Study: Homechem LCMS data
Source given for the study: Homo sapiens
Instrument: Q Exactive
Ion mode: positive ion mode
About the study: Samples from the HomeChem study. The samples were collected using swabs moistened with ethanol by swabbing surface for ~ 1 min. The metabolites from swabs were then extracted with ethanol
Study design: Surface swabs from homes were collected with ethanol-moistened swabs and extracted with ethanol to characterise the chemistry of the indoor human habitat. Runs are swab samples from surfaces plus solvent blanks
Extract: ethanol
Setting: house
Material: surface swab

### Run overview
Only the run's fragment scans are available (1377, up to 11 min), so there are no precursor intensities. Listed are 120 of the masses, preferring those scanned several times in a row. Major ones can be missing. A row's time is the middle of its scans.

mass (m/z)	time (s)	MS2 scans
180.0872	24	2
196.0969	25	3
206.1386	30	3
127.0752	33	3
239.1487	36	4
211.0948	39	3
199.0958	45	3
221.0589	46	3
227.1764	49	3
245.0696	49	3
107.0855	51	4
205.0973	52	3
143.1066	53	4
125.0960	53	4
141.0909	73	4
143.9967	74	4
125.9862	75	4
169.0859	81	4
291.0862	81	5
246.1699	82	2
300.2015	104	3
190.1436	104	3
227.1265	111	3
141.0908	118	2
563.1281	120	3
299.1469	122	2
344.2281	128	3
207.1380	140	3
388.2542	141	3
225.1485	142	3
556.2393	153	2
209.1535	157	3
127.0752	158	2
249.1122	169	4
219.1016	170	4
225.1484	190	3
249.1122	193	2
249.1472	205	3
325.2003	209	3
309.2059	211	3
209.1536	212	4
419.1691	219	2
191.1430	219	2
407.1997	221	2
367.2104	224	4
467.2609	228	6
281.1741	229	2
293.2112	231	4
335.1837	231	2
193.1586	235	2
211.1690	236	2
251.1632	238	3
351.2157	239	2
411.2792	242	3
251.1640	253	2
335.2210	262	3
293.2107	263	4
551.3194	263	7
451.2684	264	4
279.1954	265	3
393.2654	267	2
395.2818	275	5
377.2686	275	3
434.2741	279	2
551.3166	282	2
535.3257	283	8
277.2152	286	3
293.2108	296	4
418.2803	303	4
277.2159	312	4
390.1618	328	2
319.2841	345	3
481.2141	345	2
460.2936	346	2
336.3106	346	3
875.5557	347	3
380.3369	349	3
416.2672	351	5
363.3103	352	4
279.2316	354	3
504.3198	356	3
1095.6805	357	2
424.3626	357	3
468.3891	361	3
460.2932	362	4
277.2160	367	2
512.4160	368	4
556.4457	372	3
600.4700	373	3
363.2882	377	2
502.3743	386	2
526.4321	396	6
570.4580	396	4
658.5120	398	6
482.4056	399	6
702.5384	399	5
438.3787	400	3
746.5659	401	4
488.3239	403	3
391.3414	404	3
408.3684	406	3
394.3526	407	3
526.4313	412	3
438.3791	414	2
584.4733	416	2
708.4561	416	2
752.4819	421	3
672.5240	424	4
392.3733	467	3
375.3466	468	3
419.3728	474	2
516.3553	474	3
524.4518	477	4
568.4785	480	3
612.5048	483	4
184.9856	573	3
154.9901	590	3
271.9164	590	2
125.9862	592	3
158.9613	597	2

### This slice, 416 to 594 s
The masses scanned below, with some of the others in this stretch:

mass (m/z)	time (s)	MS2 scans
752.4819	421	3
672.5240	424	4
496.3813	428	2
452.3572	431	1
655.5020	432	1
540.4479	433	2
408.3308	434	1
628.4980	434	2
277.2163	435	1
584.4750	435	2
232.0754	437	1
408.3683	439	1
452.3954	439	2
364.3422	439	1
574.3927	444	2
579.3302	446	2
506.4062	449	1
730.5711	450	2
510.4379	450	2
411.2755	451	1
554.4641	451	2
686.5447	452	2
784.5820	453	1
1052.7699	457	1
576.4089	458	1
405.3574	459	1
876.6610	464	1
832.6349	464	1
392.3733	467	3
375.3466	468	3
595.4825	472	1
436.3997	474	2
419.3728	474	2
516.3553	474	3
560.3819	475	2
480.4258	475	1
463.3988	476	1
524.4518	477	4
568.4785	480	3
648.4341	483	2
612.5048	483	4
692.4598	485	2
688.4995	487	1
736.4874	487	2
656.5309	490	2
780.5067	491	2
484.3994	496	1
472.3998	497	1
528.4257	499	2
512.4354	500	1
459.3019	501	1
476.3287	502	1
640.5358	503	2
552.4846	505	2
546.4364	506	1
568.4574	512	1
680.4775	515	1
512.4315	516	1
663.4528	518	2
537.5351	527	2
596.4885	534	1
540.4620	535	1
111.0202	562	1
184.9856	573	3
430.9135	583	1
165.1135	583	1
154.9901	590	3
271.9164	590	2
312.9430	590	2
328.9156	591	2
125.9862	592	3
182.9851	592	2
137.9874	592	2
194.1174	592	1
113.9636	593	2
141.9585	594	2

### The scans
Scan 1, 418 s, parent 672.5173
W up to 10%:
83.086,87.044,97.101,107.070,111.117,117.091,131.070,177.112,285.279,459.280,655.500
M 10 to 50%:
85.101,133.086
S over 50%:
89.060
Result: Low-mass fragments fit 133.086 C6H13O3+, 117.091 C6H13O2+, 97.101 C7H13+, 89.060 C4H9O2+, 87.044 C4H7O2+, 85.101 C6H13+. Commonly read as 133.086 (polyethylene glycol unit), 89.060 (polyethylene glycol unit), though other structures fit. No formula scored well. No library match.

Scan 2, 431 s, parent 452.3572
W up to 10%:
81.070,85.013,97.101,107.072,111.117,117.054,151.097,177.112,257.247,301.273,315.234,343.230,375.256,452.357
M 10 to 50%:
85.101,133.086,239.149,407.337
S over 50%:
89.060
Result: Ion C23H50NO7+, likely [M+NH4]+ of C23H46O7; structure open. Estimated probability 0.93.
Peaks:
  452.357 = precursor
  407.337 = C22H47O6+
  257.247 = C16H33O2+
  239.149 = C10H23O6+
  177.112 = C8H17O4+
  133.086 = C6H13O3+
  111.117 = C8H15+
  97.101 = C7H13+
  89.060 = C4H9O2+
  85.101 = C6H13+
  81.070 = C6H9+
Chance of each structure for C23H46O7 [M+NH4]+:
  0.08 C=CCCCCCCCCCOCCOCCOCCOCCOCCOCCO
  0.08 CCCCCCCCCCCCOCCOCCOCCOCCOCCOC=O (in silico)
  0.84 something else

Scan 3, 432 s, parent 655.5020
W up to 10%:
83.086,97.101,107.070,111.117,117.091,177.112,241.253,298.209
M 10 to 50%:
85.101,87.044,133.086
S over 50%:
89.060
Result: Ion formula C34H71O11+; adduct and structure open. Estimated probability 0.98. Likely class: Organooxygen compounds.
Peaks:
  177.112 = C8H17O4+
  133.086 = C6H13O3+
  117.091 = C6H13O2+
  97.101 = C7H13+
  89.060 = C4H9O2+
  87.044 = C4H7O2+
  85.101 = C6H13+
  83.086 = C6H11+

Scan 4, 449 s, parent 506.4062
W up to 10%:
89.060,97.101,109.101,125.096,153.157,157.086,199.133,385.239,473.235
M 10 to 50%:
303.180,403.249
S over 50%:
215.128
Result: Low-mass fragments fit 157.086 C8H13O3+, 125.096 C8H13O+, 97.101 C7H13+, 89.060 C4H9O2+. Formula candidates: C27H56NO7+, score 0.32. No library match.

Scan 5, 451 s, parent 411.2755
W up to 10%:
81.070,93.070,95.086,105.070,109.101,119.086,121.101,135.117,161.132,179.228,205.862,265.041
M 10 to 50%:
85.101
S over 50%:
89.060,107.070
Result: Ion C20H43O6S+, likely [M+H]+ of C20H42O6S; structure open. Estimated probability 0.75.
Peaks:
  161.132 = C12H17+
  135.117 = C10H15+
  121.101 = C9H13+
  109.101 = C8H13+
  107.070 = C4H11O3+
  105.070 = C8H9+
  95.086 = C7H11+
  89.060 = C4H9O2+
  85.101 = C6H13+
  81.070 = C6H9+
Chance of each structure for C20H42O6S [M+H]+:
  0.39 2-(2-hexadecoxyethoxy)ethyl hydrogen sulfate, CCCCCCCCCCCCCCCCOCCOCCOS(=O)(=O)O
  0.61 something else

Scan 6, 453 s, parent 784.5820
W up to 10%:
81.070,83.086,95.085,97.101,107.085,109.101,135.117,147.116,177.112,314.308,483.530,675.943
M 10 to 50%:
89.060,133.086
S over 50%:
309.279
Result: Ion C40H82NO13+, likely [M+NH4]+ of C40H78O13; structure open. Estimated probability 0.96.
Peaks:
  309.279 = C20H37O2+
  147.116 = C11H15+
  133.086 = C6H13O3+
  109.101 = C8H13+
  95.085 = C7H11+
  89.060 = C4H9O2+
  83.086 = C6H11+
  81.070 = C6H9+
Chance of each structure for C40H78O13 [M+NH4]+:
  0.20 CCCCCCCCC=CCCCCCCCC(=O)OCCOCCOCCOCCOCCOCCOCCOCCOCCOCCOCCO (in silico)
  0.80 something else

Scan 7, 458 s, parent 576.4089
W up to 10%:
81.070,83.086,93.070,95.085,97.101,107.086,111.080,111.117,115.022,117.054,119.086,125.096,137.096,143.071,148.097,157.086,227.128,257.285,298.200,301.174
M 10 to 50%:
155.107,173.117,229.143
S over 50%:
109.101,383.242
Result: Ion C30H58NO9+, likely [M+NH4]+ of C30H54O9; structure open. Estimated probability 0.75.
Peaks:
  229.143 = C12H21O4+
  173.117 = C9H17O3+
  155.107 = C9H15O2+
  137.096 = C9H13O+
  119.086 = C9H11+
  109.101 = C8H13+
  95.085 = C7H11+
  83.086 = C6H11+
  81.070 = C6H9+

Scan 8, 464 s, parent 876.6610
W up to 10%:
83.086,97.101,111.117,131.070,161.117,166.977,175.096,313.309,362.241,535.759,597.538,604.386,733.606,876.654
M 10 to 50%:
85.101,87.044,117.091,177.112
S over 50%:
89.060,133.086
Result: Ion C44H94NO15+, likely [M+NH4]+ of C44H90O15; structure open. Estimated probability 0.95.
Peaks:
  876.654 = precursor
  313.309 = C20H41O2+
  177.112 = C8H17O4+
  133.086 = C6H13O3+
  131.070 = C6H11O3+
  117.091 = C6H13O2+
  97.101 = C7H13+
  89.060 = C4H9O2+
  87.044 = C4H7O2+
  85.101 = C6H13+
Chance of each structure for C44H90O15 [M+NH4]+:
  0.43 CCCCCCCCCCCCCCCCOCCOCCOCCOCCOCCOCCOCCOCCOCCOCCOCCOCCOCCOCCO
  0.57 something else

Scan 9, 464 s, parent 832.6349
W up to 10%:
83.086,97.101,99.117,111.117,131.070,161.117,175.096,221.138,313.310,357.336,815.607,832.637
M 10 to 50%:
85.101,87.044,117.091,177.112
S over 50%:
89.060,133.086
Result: Ion C42H90NO14+, likely [M+NH4]+ of C42H86O14; structure open. Estimated probability 0.96.
Peaks:
  832.637 = precursor
  313.310 = C20H41O2+
  177.112 = C8H17O4+
  133.086 = C6H13O3+
  117.091 = C6H13O2+
  111.117 = C8H15+
  97.101 = C7H13+
  89.060 = C4H9O2+
  87.044 = C4H7O2+
  85.101 = C6H13+
  83.086 = C6H11+

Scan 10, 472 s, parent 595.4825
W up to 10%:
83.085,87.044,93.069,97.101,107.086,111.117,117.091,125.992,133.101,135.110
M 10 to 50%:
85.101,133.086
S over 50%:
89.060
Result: Low-mass fragments fit 133.101 C10H13+, 133.086 C6H13O3+, 117.091 C6H13O2+, 111.117 C8H15+, 107.086 C8H11+, 97.101 C7H13+, 89.060 C4H9O2+, 87.044 C4H7O2+, 85.101 C6H13+, 83.085 C6H11+. Commonly read as 133.086 (polyethylene glycol unit), 89.060 (polyethylene glycol unit), though other structures fit. No formula scored well. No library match.

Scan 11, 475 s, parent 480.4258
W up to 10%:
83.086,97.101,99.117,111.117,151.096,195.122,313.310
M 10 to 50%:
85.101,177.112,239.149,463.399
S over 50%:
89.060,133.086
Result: Tentatively 2-[2-[2-[2-(2-hexadecoxyethoxy)ethoxy]ethoxy]ethoxy]ethanol, CCCCCCCCCCCCCCCCOCCOCCOCCOCCOCCO or a related isomer (C26H54O6, [M+NH4]+). Estimated probability 0.56.
Peaks:
  463.399 = C26H55O6+
  239.149 = C10H23O6+
  151.096 = C6H15O4+
  97.101 = C7H13+
  85.101 = C6H13+

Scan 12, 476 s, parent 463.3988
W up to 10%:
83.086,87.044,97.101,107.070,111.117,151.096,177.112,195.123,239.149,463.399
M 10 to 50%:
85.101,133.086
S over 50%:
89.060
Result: Elutes with scan 11, and the two masses fit one molecule, C26H54O6, as [M+NH4]+ there and [M+H]+ here. That would make the ion C26H55O6+.
Peaks:
  463.399 = precursor
  239.149 = C10H23O6+
  97.101 = C7H13+
  85.101 = C6H13+

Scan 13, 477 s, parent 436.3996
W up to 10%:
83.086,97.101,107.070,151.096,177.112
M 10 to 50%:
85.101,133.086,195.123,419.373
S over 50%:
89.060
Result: [M+NH4]+ of C24H50O5; probably 2-[2-[2-(2-hexadecoxyethoxy)ethoxy]ethoxy]ethanol, CCCCCCCCCCCCCCCCOCCOCCOCCOCCO or a near isomer. Estimated probability 0.73.
Peaks:
  419.373 = C24H51O5+
  195.123 = C8H19O5+
  151.096 = C6H15O4+
  107.070 = C4H11O3+
  85.101 = C6H13+

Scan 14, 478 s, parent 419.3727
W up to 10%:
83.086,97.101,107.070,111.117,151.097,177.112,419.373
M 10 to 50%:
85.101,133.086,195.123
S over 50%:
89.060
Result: Appears at about the same time as scan 13, and the two masses fit one molecule, C24H50O5, as [M+NH4]+ there and [M+H]+ here. So this ion is probably C24H51O5+.
Peaks:
  419.373 = precursor
  195.123 = C8H19O5+
  151.097 = C6H15O4+
  107.070 = C4H11O3+
  85.101 = C6H13+

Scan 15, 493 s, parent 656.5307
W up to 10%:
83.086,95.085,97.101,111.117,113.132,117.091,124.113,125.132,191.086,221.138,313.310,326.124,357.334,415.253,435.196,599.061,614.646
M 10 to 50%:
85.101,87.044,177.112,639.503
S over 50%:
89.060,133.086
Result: Ion formula C34H74NO10+; adduct and structure open. Estimated probability 1.00.
Peaks:
  639.503 = C34H71O10+
  415.253 = C18H39O10+
  313.310 = C20H41O2+
  117.091 = C6H13O2+
  97.101 = C7H13+
  87.044 = C4H7O2+
  85.101 = C6H13+
  83.086 = C6H11+

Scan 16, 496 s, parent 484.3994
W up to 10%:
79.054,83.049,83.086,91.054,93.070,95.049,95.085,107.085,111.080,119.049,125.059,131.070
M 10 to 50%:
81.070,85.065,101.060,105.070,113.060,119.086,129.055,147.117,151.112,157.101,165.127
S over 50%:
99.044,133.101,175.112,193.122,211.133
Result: Ion formula C28H54NO5+; adduct and structure open. Estimated probability 0.96.
Peaks:
  211.133 = C12H19O3+
  193.122 = C12H17O2+
  175.112 = C12H15O+
  165.127 = C11H17O+
  157.101 = C12H13+
  151.112 = C10H15O+
  147.117 = C11H15+
  133.101 = C10H13+
  131.070 = C6H11O3+
  129.055 = C6H9O3+
  125.059 = C7H9O2+
  119.086 = C9H11+
  119.049 = C8H7O+
  113.060 = C6H9O2+
  107.085 = C8H11+
  105.070 = C8H9+
  101.060 = C5H9O2+
  99.044 = C5H7O2+
  95.085 = C7H11+
  93.070 = C7H9+
  85.065 = C5H9O+
  83.086 = C6H11+
  83.049 = C5H7O+
  81.070 = C6H9+
  79.054 = C6H7+

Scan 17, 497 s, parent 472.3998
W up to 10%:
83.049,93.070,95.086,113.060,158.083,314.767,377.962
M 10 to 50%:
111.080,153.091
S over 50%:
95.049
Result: Precursor ion composition C27H54NO5+; no structure assigned.
Peaks:
  153.091 = C9H13O2+
  113.060 = C6H9O2+
  111.080 = C7H11O+
  95.049 = C6H7O+
  93.070 = C7H9+

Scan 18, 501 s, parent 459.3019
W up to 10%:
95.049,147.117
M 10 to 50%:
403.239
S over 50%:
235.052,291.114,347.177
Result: Ion C28H44O3P+, likely [M+H]+ of C28H43O3P; structure open. Estimated probability 0.90.
Peaks:
  403.239 = C24H36O3P+
  347.177 = C20H28O3P+
  291.114 = C16H20O3P+
  235.052 = C12H12O3P+
Chance of each structure for C28H43O3P [M+H]+:
  0.49 bis(2,4-ditert-butylphenyl) hydrogen phosphite, CC(C)(C)c1ccc(OP(O)Oc2ccc(C(C)(C)C)cc2C(C)(C)C)c(C(C)(C)C)c1
  0.03 bis(3,5-ditert-butylphenyl) hydrogen phosphite, CC(C)(C)c1cc(OP(O)Oc2cc(C(C)(C)C)cc(C(C)(C)C)c2)cc(C(C)(C)C)c1
  0.03 bis(3,4-ditert-butylphenyl) hydrogen phosphite, CC(C)(C)c1ccc(OP(O)Oc2ccc(C(C)(C)C)c(C(C)(C)C)c2)cc1C(C)(C)C
  0.45 something else

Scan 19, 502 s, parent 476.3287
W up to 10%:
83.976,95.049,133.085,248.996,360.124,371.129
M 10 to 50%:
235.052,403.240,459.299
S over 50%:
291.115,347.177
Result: Appears at about the same time as scan 18, and the two masses fit one molecule, C28H43O3P, as [M+H]+ there and [M+NH4]+ here. Tentatively bis(2,4-ditert-butylphenyl) hydrogen phosphite, CC(C)(C)c1ccc(OP(O)Oc2ccc(C(C)(C)C)cc2C(C)(C)C)c(C(C)(C)C)c1 (C28H43O3P, [M+NH4]+). Estimated probability 0.56.
Peaks:
  403.240 = C24H36O3P+
  347.177 = C20H28O3P+
  291.115 = C16H20O3P+
  235.052 = C12H12O3P+
Chance of each structure for C28H43O3P [M+NH4]+:
  0.56 bis(2,4-ditert-butylphenyl) hydrogen phosphite, CC(C)(C)c1ccc(OP(O)Oc2ccc(C(C)(C)C)cc2C(C)(C)C)c(C(C)(C)C)c1
  0.44 something else

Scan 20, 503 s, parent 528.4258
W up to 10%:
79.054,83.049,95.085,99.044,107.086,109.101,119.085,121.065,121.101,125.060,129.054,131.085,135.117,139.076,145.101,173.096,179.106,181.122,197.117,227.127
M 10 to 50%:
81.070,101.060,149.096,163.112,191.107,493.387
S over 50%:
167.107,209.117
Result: Ion C30H58NO6+, likely [M+NH4]+ of C30H54O6; structure open. Estimated probability 0.95.
Peaks:
  493.387 = C30H53O5+
  227.127 = C12H19O4+
  209.117 = C12H17O3+
  191.107 = C12H15O2+
  181.122 = C11H17O2+
  179.106 = C11H15O2+
  173.096 = C12H13O+
  167.107 = C10H15O2+
  163.112 = C11H15O+
  149.096 = C10H13O+
  145.101 = C11H13+
  139.076 = C8H11O2+
  131.085 = C10H11+
  129.054 = C6H9O3+
  125.060 = C7H9O2+
  121.101 = C9H13+
  121.065 = C8H9O+
  119.085 = C9H11+
  107.086 = C8H11+
  101.060 = C5H9O2+
  99.044 = C5H7O2+
  95.085 = C7H11+
  83.049 = C5H7O+
  81.070 = C6H9+
  79.054 = C6H7+

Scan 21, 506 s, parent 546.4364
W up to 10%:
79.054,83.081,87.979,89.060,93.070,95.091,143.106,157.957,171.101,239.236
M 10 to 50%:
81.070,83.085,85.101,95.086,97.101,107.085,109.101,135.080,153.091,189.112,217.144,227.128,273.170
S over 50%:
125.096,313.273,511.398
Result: Ion C30H60NO7+, likely [M+NH4]+ of C30H56O7; structure open. Estimated probability 1.00.
Peaks:
  511.398 = C30H55O6+
  313.273 = C19H37O3+
  273.170 = C14H25O5+
  239.236 = C16H31O+
  227.128 = C12H19O4+
  217.144 = C11H21O4+
  189.112 = C9H17O4+
  171.101 = C9H15O3+
  153.091 = C9H13O2+
  143.106 = C8H15O2+
  135.080 = C9H11O+
  125.096 = C8H13O+
  109.101 = C8H13+
  107.085 = C8H11+
  97.101 = C7H13+
  95.086 = C7H11+
  93.070 = C7H9+
  85.101 = C6H13+
  83.085 = C6H11+
  81.070 = C6H9+
  79.054 = C6H7+
Chance of each structure for C30H56O7 [M+NH4]+:
  0.06 CCCCCCCCCCCCCCCC(=O)OCC(CO)OC(=O)CCCCCCCC(=O)OCC (in silico)
  0.06 CCCCCCCCCCCCCCCC(=O)OC(CO)COC(=O)CCCCCCCC(=O)OCC (in silico)
  0.04 CCCCCCCCCCCCCCCC(=O)OCC(O)COC(=O)CCCCCCCC(=O)OCC (in silico)
  0.84 something else

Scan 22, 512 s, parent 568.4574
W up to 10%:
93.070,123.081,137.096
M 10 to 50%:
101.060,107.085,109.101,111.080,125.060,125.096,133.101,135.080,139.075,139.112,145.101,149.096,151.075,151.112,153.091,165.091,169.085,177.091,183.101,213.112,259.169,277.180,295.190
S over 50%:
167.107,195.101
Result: Ion C33H62NO6+, likely [M+NH4]+ of C33H58O6; structure open. Estimated probability 0.98.
Peaks:
  295.190 = C17H27O4+
  277.180 = C17H25O3+
  259.169 = C17H23O2+
  213.112 = C11H17O4+
  195.101 = C11H15O3+
  183.101 = C10H15O3+
  177.091 = C11H13O2+
  169.085 = C9H13O3+
  167.107 = C10H15O2+
  165.091 = C10H13O2+
  153.091 = C9H13O2+
  151.112 = C10H15O+
  151.075 = C9H11O2+
  149.096 = C10H13O+
  145.101 = C11H13+
  139.112 = C9H15O+
  139.075 = C8H11O2+
  137.096 = C9H13O+
  135.080 = C9H11O+
  133.101 = C10H13+
  125.096 = C8H13O+
  125.060 = C7H9O2+
  123.081 = C8H11O+
  111.080 = C7H11O+
  109.101 = C8H13+
  107.085 = C8H11+
  101.060 = C5H9O2+
  93.070 = C7H9+

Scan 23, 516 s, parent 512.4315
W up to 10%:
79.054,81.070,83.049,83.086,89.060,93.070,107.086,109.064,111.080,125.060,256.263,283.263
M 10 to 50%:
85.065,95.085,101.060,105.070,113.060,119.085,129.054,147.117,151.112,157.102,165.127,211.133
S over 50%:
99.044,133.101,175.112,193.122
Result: Ion formula probably C30H58NO5+. Estimated probability 0.78.
Peaks:
  283.263 = C18H35O2+
  256.263 = C16H34NO+
  211.133 = C12H19O3+
  193.122 = C12H17O2+
  175.112 = C12H15O+
  165.127 = C11H17O+
  157.102 = C12H13+
  151.112 = C10H15O+
  147.117 = C11H15+
  133.101 = C10H13+
  129.054 = C6H9O3+
  125.060 = C7H9O2+
  119.085 = C9H11+
  113.060 = C6H9O2+
  111.080 = C7H11O+
  109.064 = C7H9O+
  107.086 = C8H11+
  105.070 = C8H9+
  101.060 = C5H9O2+
  99.044 = C5H7O2+
  95.085 = C7H11+
  93.070 = C7H9+
  85.065 = C5H9O+
  83.086 = C6H11+
  83.049 = C5H7O+
  81.070 = C6H9+
  79.054 = C6H7+

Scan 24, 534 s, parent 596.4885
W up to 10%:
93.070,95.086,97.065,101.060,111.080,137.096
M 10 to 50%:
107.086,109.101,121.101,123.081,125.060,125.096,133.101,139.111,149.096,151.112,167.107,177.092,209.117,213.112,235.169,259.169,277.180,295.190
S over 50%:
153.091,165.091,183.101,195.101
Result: Ion C35H66NO6+, likely [M+NH4]+ of C35H62O6; structure open. Estimated probability 0.92.
Peaks:
  295.190 = C17H27O4+
  277.180 = C17H25O3+
  259.169 = C17H23O2+
  235.169 = C15H23O2+
  213.112 = C11H17O4+
  209.117 = C12H17O3+
  195.101 = C11H15O3+
  183.101 = C10H15O3+
  177.092 = C11H13O2+
  167.107 = C10H15O2+
  165.091 = C10H13O2+
  153.091 = C9H13O2+
  151.112 = C10H15O+
  149.096 = C10H13O+
  139.111 = C9H15O+
  137.096 = C9H13O+
  133.101 = C10H13+
  125.096 = C8H13O+
  125.060 = C7H9O2+
  123.081 = C8H11O+
  121.101 = C9H13+
  111.080 = C7H11O+
  109.101 = C8H13+
  107.086 = C8H11+
  101.060 = C5H9O2+
  97.065 = C6H9O+
  95.086 = C7H11+
  93.070 = C7H9+

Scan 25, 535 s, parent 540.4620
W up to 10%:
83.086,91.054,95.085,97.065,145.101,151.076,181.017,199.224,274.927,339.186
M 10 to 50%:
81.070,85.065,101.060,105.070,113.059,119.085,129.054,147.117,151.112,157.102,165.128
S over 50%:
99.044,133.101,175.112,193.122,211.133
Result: Ion formula probably C32H62NO5+. Estimated probability 0.58.
Peaks:
  211.133 = C12H19O3+
  193.122 = C12H17O2+
  175.112 = C12H15O+
  165.128 = C11H17O+
  157.102 = C12H13+
  151.112 = C10H15O+
  151.076 = C9H11O2+
  147.117 = C11H15+
  145.101 = C11H13+
  133.101 = C10H13+
  129.054 = C6H9O3+
  119.085 = C9H11+
  113.059 = C6H9O2+
  105.070 = C8H9+
  101.060 = C5H9O2+
  99.044 = C5H7O2+
  97.065 = C6H9O+
  95.085 = C7H11+
  91.054 = C7H7+
  85.065 = C5H9O+
  83.086 = C6H11+
  81.070 = C6H9+

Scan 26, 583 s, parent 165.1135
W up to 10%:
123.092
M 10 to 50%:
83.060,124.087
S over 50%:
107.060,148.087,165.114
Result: Ion formula C8H13N4+; adduct and structure open. Estimated probability 1.00.
Peaks:
  165.114 = precursor
  148.087 = C8H10N3+
  124.087 = C6H10N3+
  107.060 = C6H7N2+
  83.060 = C4H7N2+

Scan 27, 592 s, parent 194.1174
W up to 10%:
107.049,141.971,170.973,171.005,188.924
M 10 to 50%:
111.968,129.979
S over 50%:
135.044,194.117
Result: Ion formula C11H16NO2+; adduct and structure open. Estimated probability 1.00.
Peaks:
  194.117 = precursor
  135.044 = C8H7O2+
  107.049 = C7H7O+
Chance of each structure for C11H16NO2 [M]+:
  0.32 (4-carboxyphenyl)methyl-trimethylazanium, C[N+](C)(C)Cc1ccc(C(=O)O)cc1
  0.68 something else

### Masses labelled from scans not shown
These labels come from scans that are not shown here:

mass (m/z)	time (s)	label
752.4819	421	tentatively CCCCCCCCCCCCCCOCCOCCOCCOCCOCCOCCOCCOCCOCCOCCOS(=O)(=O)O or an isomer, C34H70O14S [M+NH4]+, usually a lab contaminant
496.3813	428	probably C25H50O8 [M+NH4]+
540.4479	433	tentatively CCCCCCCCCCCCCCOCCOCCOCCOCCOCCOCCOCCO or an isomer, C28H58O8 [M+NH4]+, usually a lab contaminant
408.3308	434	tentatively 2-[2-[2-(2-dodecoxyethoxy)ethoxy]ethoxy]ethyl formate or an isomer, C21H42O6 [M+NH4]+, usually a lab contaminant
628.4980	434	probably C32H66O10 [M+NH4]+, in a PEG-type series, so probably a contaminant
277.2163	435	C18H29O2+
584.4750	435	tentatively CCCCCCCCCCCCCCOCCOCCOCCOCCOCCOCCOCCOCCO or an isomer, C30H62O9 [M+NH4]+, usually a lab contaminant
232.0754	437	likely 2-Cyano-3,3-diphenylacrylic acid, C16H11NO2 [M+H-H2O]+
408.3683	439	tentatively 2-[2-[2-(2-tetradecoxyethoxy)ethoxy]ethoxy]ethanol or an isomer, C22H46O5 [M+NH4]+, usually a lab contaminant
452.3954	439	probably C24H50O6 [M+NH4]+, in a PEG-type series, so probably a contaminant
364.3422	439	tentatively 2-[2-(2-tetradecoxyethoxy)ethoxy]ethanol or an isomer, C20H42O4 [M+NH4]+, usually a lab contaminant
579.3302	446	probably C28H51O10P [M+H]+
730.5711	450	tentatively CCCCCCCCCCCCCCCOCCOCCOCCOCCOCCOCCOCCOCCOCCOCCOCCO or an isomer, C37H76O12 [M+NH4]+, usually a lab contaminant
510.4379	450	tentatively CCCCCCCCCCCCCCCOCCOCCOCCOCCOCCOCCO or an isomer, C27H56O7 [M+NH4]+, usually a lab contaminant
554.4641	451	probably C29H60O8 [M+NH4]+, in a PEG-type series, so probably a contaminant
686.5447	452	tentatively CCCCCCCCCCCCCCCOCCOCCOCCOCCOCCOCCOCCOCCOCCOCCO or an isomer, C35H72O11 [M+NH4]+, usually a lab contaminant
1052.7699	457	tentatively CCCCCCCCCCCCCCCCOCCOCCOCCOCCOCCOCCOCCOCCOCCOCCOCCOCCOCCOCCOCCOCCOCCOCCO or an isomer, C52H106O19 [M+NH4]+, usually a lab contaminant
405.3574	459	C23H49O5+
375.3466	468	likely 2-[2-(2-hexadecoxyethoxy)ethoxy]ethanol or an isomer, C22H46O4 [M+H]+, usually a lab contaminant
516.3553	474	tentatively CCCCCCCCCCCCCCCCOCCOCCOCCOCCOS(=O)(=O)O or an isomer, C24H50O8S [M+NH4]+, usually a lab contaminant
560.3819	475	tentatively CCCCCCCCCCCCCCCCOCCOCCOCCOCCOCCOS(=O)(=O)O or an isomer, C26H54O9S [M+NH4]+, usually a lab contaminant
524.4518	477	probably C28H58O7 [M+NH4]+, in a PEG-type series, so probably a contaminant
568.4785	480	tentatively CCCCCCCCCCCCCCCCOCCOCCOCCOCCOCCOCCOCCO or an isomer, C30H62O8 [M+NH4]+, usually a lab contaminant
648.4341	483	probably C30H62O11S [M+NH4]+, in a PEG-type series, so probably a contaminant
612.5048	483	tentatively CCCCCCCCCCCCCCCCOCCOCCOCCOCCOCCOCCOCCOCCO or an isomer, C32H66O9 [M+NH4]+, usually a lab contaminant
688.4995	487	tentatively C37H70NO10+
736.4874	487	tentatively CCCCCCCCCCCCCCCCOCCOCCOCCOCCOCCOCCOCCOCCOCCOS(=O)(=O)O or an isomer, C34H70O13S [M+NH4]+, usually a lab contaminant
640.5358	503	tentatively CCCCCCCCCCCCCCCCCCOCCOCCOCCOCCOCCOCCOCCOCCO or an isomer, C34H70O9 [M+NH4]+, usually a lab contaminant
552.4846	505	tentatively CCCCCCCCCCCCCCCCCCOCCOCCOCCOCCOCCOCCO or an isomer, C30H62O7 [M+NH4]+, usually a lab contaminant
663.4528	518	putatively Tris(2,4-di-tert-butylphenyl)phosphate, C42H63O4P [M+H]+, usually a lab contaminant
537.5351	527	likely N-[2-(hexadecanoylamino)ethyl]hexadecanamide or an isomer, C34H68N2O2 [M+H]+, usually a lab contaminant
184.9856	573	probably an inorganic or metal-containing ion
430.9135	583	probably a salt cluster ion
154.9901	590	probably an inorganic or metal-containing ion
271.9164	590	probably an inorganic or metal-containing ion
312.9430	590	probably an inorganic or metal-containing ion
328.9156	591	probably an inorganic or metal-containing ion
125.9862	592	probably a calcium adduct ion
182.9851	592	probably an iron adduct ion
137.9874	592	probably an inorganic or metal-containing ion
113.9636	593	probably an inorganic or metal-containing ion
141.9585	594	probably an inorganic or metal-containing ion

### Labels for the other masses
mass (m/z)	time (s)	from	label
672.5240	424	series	likely a PEG-type polymer or detergent, in a series 44.026 Da apart in neutral mass
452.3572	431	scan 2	probably C23H46O7 [M+NH4]+
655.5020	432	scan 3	C34H71O11+, in a PEG-type series, so probably a contaminant
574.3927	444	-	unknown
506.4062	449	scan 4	unknown
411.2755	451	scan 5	probably C20H42O6S [M+H]+
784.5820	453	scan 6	probably C40H78O13 [M+NH4]+
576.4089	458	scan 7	probably C30H54O9 [M+NH4]+
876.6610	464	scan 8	probably C44H90O15 [M+NH4]+, in a PEG-type series, so probably a contaminant
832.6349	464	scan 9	probably C42H86O14 [M+NH4]+, in a PEG-type series, so probably a contaminant
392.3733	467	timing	probably [M+NH4]+ of the molecule that gives 375.3466 (likely 2-[2-(2-hexadecoxyethoxy)ethoxy]ethanol or an isomer), usually a lab contaminant
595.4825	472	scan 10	unknown
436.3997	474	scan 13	likely 2-[2-[2-(2-hexadecoxyethoxy)ethoxy]ethoxy]ethanol or an isomer, C24H50O5 [M+NH4]+, usually a lab contaminant
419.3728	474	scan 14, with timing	probably [M+H]+ of the molecule that gives 436.3997 (C24H50O5), usually a lab contaminant
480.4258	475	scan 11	tentatively 2-[2-[2-[2-(2-hexadecoxyethoxy)ethoxy]ethoxy]ethoxy]ethanol or an isomer, C26H54O6 [M+NH4]+, usually a lab contaminant
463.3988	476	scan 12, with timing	probably [M+H]+ of the molecule that gives 480.4258 (C26H54O6), usually a lab contaminant
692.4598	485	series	likely a PEG-type polymer or detergent, in a series 44.026 Da apart in neutral mass
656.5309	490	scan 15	C34H74NO10+, in a PEG-type series, so probably a contaminant
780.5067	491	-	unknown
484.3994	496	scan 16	C28H54NO5+
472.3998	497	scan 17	C27H54NO5+
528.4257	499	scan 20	probably C30H54O6 [M+NH4]+
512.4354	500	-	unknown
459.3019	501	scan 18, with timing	probably [M+H]+ of the molecule that gives 476.3287 (C28H43O3P), usually a lab contaminant
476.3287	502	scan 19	tentatively bis(2,4-ditert-butylphenyl) hydrogen phosphite, C28H43O3P [M+NH4]+, usually a lab contaminant
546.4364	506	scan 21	probably C30H56O7 [M+NH4]+
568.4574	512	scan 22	probably C33H58O6 [M+NH4]+
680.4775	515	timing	probably [M+NH4]+ of the molecule that gives 663.4528 (putatively Tris(2,4-di-tert-butylphenyl)phosphate), usually a lab contaminant
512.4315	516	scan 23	tentatively C30H58NO5+
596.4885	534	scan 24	probably C35H62O6 [M+NH4]+
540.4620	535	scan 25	tentatively C32H62NO5+
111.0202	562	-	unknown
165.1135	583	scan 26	C8H13N4+
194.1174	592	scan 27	C11H16NO2+

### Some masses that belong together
- At 468 s, 2 masses probably come from one molecule, likely 2-[2-(2-hexadecoxyethoxy)ethoxy]ethanol or an isomer (C22H46O4), usually a lab contaminant: 375.3466 [M+H]+ and 392.3733 [M+NH4]+.
- At 474 s, 2 masses probably come from one molecule, likely 2-[2-[2-(2-hexadecoxyethoxy)ethoxy]ethoxy]ethanol or an isomer (C24H50O5), usually a lab contaminant: 436.3997 [M+NH4]+ and 419.3728 [M+H]+.
- At 475 s, 2 masses probably come from one molecule, tentatively 2-[2-[2-[2-(2-hexadecoxyethoxy)ethoxy]ethoxy]ethoxy]ethanol or an isomer (C26H54O6), usually a lab contaminant: 480.4258 [M+NH4]+ and 463.3988 [M+H]+.
- At 502 s, 2 masses probably come from one molecule, tentatively bis(2,4-ditert-butylphenyl) hydrogen phosphite (C28H43O3P), usually a lab contaminant: 476.3287 [M+NH4]+ and 459.3019 [M+H]+.
- At 518 s, 2 masses probably come from one molecule, putatively Tris(2,4-di-tert-butylphenyl)phosphate (C42H63O4P), usually a lab contaminant: 663.4528 [M+H]+ and 680.4775 [M+NH4]+.